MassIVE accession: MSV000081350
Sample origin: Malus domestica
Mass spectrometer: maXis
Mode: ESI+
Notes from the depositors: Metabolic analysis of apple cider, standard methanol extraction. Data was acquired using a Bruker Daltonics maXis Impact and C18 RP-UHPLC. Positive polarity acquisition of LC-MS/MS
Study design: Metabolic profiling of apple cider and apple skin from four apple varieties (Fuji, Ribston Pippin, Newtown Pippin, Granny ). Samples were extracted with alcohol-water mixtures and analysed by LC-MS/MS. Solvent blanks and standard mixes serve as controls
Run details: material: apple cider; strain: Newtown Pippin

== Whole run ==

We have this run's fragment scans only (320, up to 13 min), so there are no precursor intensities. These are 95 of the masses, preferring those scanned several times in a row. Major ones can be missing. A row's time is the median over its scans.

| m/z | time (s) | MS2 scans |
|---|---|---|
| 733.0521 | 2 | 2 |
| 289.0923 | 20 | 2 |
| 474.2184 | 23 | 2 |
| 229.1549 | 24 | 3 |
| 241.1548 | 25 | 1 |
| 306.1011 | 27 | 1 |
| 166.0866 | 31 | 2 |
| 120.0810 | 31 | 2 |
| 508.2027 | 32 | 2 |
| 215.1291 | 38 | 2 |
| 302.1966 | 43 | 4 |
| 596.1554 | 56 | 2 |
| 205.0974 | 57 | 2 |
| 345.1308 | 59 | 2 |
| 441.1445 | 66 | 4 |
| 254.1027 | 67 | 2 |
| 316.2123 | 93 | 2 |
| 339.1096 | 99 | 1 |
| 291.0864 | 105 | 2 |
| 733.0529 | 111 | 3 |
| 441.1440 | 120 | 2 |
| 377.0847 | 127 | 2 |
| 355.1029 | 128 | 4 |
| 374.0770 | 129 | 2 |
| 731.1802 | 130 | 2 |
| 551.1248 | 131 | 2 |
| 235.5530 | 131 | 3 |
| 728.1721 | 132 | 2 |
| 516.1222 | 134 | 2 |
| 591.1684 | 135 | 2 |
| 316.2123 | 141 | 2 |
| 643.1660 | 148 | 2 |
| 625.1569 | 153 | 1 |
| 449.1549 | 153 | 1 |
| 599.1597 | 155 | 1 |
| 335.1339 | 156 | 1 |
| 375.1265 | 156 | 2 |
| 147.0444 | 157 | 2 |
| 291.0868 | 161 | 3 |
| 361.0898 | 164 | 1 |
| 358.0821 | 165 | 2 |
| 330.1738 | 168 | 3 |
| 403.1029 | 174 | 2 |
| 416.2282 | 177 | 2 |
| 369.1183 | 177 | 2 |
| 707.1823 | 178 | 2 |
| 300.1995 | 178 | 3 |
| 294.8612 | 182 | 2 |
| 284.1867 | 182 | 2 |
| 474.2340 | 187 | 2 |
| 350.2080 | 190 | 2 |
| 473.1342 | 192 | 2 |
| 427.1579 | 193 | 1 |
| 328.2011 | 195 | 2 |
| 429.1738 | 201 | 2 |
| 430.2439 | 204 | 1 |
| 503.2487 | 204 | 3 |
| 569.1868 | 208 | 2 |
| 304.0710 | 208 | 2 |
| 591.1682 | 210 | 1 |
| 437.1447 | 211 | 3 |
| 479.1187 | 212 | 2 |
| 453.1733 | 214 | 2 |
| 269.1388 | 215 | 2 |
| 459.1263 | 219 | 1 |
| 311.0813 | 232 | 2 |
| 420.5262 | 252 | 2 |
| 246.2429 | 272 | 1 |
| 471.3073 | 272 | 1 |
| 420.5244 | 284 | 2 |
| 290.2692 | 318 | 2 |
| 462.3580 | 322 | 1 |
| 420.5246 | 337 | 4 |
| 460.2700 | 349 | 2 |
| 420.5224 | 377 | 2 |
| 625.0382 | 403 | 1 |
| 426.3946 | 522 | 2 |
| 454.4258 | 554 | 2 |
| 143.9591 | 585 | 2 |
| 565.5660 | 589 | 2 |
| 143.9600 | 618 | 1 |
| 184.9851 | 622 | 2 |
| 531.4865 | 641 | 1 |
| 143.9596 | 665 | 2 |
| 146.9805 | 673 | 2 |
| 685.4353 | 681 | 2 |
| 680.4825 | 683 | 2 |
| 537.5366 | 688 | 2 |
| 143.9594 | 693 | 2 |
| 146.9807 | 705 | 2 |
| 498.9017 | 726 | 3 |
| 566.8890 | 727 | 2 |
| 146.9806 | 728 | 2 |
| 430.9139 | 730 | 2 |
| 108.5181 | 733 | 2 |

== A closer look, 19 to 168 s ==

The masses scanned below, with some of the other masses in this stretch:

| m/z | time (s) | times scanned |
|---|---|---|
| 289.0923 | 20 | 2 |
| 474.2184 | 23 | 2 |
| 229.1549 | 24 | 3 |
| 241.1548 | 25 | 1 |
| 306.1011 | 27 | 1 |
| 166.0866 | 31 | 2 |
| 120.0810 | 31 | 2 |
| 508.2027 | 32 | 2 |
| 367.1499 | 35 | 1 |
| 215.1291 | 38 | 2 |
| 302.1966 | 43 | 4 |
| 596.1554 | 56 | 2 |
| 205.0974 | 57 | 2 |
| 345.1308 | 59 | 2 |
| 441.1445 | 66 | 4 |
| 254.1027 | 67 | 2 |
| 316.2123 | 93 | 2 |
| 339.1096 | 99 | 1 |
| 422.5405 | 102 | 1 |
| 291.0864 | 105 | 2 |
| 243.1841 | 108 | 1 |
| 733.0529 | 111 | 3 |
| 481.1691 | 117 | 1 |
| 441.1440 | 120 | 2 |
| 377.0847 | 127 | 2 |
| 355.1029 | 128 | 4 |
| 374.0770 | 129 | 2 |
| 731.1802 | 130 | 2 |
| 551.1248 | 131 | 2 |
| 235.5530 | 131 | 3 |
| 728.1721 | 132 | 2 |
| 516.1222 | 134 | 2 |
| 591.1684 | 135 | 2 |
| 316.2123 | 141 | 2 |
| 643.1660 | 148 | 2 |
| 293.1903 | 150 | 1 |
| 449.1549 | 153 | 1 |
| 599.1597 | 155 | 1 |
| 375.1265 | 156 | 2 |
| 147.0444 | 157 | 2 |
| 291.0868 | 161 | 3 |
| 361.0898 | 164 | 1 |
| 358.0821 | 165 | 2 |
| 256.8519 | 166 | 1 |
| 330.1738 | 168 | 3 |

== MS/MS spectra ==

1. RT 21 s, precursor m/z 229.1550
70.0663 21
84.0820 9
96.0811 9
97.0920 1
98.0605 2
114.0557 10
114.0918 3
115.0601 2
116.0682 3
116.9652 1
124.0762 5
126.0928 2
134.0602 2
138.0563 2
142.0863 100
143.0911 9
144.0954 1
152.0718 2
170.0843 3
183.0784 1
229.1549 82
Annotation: [M]+ of C11H21N2O3; best candidate, uncertain: Tmap, CC(C(=O)N1CCCC1C(=O)[O-])[N+](C)(C)C. A better scan would help confirm this. Confidence 0.56.
Chance of each structure for C11H20N2O3 [M]+:
Tmap, CC(C(=O)N1CCCC1C(=O)[O-])[N+](C)(C)C: 0.56
none of these: 0.44

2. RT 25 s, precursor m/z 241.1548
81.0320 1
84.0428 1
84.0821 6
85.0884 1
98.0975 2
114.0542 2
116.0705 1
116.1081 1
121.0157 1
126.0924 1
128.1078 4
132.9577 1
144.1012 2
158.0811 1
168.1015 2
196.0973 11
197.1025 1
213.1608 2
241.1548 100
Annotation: Losses from the precursor: CO to 213.1608, C2H7N to 196.0973. Composition C12H21N2O3+; not identified further. A better scan would help confirm this. Confidence 0.94.

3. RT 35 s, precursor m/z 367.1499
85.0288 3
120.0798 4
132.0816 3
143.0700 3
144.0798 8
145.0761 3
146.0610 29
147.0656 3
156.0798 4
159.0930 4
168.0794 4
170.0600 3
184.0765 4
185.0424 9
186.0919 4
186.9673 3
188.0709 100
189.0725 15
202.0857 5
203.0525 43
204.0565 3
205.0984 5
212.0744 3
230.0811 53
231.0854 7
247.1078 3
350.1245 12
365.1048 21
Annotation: Losses from the precursor: NH3 to 350.1245. C17H23N2O7+; most likely C17H22N2O7 as [M+H]+. No structure assigned. Confidence 0.96.
Chance of each structure for C17H22N2O7 [M+H]+:
Tryptophan 2-C-mannoside, NC(Cc1c(C2OC(CO)C(O)C(O)C2O)[nH]c2ccccc12)C(=O)O: 0.29
1-beta-D-Glucopyranosyl-L-tryptophan, NC(Cc1cn(C2OC(CO)C(O)C(O)C2O)c2ccccc12)C(=O)O: 0.09
NC(Cc1c[nH]c2ccccc12)C(=O)OC1C(O)OC(CO)C(O)C1O: 0.04
none of these: 0.58

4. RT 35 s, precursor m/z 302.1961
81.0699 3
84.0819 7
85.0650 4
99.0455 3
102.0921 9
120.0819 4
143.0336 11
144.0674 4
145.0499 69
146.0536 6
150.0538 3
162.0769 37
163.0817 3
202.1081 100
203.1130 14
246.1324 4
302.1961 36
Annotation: Likely CC1(C)CC(O)CC(C)(C)N1CCOC(=O)CCC(=O)O (C15H27NO5, [M+H]+). Confidence 0.72.
Chance of each structure for C15H27NO5 [M+H]+:
CC1(C)CC(O)CC(C)(C)N1CCOC(=O)CCC(=O)O: 0.72
none of these: 0.28

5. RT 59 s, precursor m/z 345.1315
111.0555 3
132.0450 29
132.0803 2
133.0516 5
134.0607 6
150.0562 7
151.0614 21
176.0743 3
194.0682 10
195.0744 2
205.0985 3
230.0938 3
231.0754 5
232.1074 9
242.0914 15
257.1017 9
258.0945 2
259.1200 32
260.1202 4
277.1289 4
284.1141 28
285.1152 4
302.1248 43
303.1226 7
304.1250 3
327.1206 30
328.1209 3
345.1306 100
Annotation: Losses from the precursor: H2O to 327.1206, HNCO to 302.1248. By mass alone: 111.0555 C5H7N2O+. Candidate ion formulas, none certain: C15H17N6O4+, score 0.44. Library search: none.

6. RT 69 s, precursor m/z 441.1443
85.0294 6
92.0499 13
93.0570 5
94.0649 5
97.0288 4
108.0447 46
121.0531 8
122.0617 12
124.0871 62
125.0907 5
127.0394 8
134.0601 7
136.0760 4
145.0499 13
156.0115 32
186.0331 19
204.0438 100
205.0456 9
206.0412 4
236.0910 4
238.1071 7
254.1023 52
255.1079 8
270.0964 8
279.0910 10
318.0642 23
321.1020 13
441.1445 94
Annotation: Likely Cc1cc(C)nc(NS(=O)(=O)c2ccc(NC3OC(CO)C(O)C(O)C3O)cc2)n1 (C18H24N4O7S, [M+H]+). Confidence 0.77. Likely class: Benzene and substituted derivatives.
Chance of each structure for C18H24N4O7S [M+H]+:
Cc1cc(C)nc(NS(=O)(=O)c2ccc(NC3OC(CO)C(O)C(O)C3O)cc2)n1: 0.77
none of these: 0.23

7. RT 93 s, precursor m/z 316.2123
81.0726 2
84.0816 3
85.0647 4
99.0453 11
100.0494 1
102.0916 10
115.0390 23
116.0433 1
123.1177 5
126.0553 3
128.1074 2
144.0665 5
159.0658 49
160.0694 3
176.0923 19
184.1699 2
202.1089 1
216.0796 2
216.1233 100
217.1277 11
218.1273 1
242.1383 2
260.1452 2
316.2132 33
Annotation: [M+H]+ of C16H29NO5; best candidate, uncertain: COC(=O)CCC(=O)OCCN1C(C)(C)CC(O)CC1(C)C. Confidence 0.65.
Chance of each structure for C16H29NO5 [M+H]+:
COC(=O)CCC(=O)OCCN1C(C)(C)CC(O)CC1(C)C: 0.65
C=C(CC(=O)OC)OOCCN1C(C)(C)CC(O)CC1(C)C: 0.06
COC(=O)CCC(=O)OCCN1C(C)(C)CCC(O)C1(C)C: 0.03
none of these: 0.26

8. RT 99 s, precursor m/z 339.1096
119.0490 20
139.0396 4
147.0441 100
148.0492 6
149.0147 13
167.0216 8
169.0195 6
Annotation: Tentatively 4-P-Coumaroylquinic acid, O=C(C=Cc1ccc(O)cc1)OC1C(O)CC(O)(C(=O)O)CC1O or a related isomer (C16H18O8, [M+H]+). Confidence 0.57.

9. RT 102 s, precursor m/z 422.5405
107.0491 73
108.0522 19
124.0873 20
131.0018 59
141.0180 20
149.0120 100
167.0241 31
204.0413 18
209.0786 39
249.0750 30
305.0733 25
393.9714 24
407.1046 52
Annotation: By mass alone: 124.0873 C6H10N3+, 107.0491 C7H7O+. Formula: undetermined. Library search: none.

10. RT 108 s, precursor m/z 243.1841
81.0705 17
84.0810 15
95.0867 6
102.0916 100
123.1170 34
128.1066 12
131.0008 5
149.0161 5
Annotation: By mass alone: 123.1170 C9H15+, 84.0810 C5H10N+, 81.0705 C6H9+. Formula: undetermined. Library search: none.

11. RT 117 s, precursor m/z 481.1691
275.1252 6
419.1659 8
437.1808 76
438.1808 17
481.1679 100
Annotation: Best ion formula, uncertain: C21H30NaO11+. A better scan would help confirm this. Confidence 0.90.

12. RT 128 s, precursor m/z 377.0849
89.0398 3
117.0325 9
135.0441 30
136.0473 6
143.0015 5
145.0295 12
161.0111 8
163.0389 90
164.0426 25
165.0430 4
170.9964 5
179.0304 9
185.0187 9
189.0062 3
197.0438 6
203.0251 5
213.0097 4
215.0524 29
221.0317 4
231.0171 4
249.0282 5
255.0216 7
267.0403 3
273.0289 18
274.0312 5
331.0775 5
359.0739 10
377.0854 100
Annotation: Losses from the precursor: H2O to 359.0739. [M+Na]+ of C16H18O9; best candidate, uncertain: Chlorogenic Acid, O=C(C=Cc1ccc(O)c(O)c1)OC1CC(O)(C(=O)O)CC(O)C1O. Confidence 0.55.
Chance of each structure for C16H18O9 [M+Na]+:
Chlorogenic Acid, O=C(C=Cc1ccc(O)c(O)c1)OC1CC(O)(C(=O)O)CC(O)C1O: 0.55
Cryptochlorogenic acid, O=C(C=Cc1ccc(O)c(O)c1)OC1C(O)CC(O)(C(=O)O)CC1O: 0.13
1-Caffeoylquinic acid, O=C(C=Cc1ccc(O)c(O)c1)OC1(C(=O)O)CC(O)C(O)C(O)C1: 0.05
none of these: 0.27

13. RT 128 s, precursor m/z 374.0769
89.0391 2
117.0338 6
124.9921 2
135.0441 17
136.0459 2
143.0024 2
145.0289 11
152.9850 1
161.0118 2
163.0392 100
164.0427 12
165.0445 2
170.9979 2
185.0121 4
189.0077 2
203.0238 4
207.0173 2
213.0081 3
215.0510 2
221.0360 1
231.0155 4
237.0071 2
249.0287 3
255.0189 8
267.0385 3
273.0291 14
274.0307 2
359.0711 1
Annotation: Formula: undetermined. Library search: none.

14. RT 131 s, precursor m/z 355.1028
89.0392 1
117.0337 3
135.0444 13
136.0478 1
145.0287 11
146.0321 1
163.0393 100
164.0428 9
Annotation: Comes out with scan 12, and together they fit one molecule, C16H18O9, as [M+Na]+ there and [M+H]+ here. Putatively Chlorogenic Acid (C16H18O9, [M+H]+): c1cc(C=CC(=O)OC2CC(O)(C(=O)O)CC(O)C2O)cc(O)c1O Alternative with the same formula: Cryptochlorogenic acid (O=C(C=Cc1ccc(O)c(O)c1)OC1C(O)CC(O)(C(=O)O)CC1O).

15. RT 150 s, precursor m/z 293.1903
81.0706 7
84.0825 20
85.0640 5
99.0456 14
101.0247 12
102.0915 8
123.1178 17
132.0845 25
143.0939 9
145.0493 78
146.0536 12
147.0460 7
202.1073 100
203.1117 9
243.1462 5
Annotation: By mass alone: 102.0915 C5H12NO+, 81.0706 C6H9+. Formula: undetermined. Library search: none.

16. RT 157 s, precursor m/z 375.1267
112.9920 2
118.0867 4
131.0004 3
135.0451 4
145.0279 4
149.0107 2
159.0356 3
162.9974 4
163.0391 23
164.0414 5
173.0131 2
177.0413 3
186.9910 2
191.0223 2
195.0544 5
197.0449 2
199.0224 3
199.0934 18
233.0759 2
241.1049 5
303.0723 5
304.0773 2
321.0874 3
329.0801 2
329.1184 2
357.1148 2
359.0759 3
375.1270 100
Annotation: Losses from the precursor: C6H8O6 to 199.0934. C14H24NaO10+; most likely C14H24O10 as [M+Na]+. No structure assigned.

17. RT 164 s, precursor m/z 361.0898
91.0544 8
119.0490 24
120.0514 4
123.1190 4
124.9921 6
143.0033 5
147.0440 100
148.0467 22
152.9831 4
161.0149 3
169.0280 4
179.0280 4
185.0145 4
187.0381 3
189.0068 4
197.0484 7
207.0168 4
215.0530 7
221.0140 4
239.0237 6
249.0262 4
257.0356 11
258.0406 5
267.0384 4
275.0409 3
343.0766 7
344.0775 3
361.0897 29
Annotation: Tentatively O=C(C=Cc1ccc(O)cc1)OC1CC(O)(C(=O)O)CC(O)C1O or a related isomer (C16H18O8, [M+Na]+). A better scan would help confirm this. Confidence 0.70.
Chance of each structure for C16H18O8 [M+Na]+:
O=C(C=Cc1ccc(O)cc1)OC1CC(O)(C(=O)O)CC(O)C1O: 0.36
4-P-Coumaroylquinic acid, O=C(C=Cc1ccc(O)cc1)OC1C(O)CC(O)(C(=O)O)CC1O: 0.10
O=C(C=Cc1ccc(O)cc1)OC(=O)C1(O)CC(O)C(O)C(O)C1: 0.03
none of these: 0.51

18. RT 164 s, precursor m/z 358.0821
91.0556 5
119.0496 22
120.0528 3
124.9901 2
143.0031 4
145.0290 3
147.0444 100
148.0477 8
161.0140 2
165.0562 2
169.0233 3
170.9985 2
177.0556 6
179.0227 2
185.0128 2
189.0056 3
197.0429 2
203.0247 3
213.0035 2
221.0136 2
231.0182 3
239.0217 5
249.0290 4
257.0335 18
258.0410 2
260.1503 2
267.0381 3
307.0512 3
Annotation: Formula: undetermined. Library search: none.

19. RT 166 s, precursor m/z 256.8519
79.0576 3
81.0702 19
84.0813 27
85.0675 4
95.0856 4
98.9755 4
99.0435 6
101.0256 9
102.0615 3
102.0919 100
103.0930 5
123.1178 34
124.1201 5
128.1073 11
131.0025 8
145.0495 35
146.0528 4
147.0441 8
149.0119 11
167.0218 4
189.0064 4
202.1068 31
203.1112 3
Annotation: Formula: undetermined. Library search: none.

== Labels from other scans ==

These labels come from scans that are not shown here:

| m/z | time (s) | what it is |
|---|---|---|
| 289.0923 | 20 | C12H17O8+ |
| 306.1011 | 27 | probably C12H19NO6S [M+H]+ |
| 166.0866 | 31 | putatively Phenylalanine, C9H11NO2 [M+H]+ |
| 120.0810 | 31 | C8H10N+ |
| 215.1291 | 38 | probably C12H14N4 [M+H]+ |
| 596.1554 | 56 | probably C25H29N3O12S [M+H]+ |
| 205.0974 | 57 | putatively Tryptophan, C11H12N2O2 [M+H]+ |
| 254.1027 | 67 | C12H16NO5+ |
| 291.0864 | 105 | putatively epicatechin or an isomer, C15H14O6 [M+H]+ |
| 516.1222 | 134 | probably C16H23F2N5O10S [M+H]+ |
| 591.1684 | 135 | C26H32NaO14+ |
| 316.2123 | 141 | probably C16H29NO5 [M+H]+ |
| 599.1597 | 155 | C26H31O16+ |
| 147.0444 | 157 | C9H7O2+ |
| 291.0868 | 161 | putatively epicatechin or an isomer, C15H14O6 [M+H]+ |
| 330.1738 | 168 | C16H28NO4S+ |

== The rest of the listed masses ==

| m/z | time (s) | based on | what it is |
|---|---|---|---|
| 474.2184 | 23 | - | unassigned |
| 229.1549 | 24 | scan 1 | tentatively Tmap, C11H21N2O3 [M]+ |
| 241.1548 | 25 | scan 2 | probably C12H21N2O3+ |
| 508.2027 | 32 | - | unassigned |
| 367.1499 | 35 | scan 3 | probably C17H22N2O7 [M+H]+ |
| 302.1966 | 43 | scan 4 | likely CC1(C)CC(O)CC(C)(C)N1CCOC(=O)CCC(=O)O, C15H27NO5 [M+H]+, usually a lab contaminant |
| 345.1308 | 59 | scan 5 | unassigned |
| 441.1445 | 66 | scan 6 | likely Cc1cc(C)nc(NS(=O)(=O)c2ccc(NC3OC(CO)C(O)C(O)C3O)cc2)n1, C18H24N4O7S [M+H]+ |
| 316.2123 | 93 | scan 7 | tentatively COC(=O)CCC(=O)OCCN1C(C)(C)CC(O)CC1(C)C, C16H29NO5 [M+H]+, usually a lab contaminant |
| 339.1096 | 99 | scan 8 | tentatively 4-P-Coumaroylquinic acid or an isomer, C16H18O8 [M+H]+ |
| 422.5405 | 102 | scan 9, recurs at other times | unassigned (perhaps background, or a peak's tail) |
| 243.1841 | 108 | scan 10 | unassigned |
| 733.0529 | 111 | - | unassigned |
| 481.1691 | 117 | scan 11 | tentatively C21H30NaO11+ |
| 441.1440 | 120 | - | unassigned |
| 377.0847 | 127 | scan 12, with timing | probably [M+Na]+ of the molecule that gives 355.1029 (putatively Chlorogenic Acid or an isomer) |
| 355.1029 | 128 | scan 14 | putatively Chlorogenic Acid or an isomer, C16H18O9 [M+H]+ |
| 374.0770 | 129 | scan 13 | unassigned |
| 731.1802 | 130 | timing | probably [2M+Na]+ of the molecule that gives 355.1029 (putatively Chlorogenic Acid or an isomer) |
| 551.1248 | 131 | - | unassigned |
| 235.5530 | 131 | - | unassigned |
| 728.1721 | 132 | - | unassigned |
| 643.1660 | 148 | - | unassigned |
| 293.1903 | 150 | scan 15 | unassigned |
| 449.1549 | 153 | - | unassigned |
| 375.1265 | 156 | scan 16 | probably C14H24O10 [M+Na]+ |
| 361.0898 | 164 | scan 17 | tentatively O=C(C=Cc1ccc(O)cc1)OC1CC(O)(C(=O)O)CC(O)C1O or an isomer, C16H18O8 [M+Na]+ |
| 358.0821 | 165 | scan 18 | unassigned |
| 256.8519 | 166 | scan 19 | unassigned |

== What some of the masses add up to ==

- At 128 s, 3 masses probably come from one molecule, putatively Chlorogenic Acid or an isomer (C16H18O9): 355.1029 [M+H]+, 377.0847 [M+Na]+ and 731.1802 [2M+Na]+.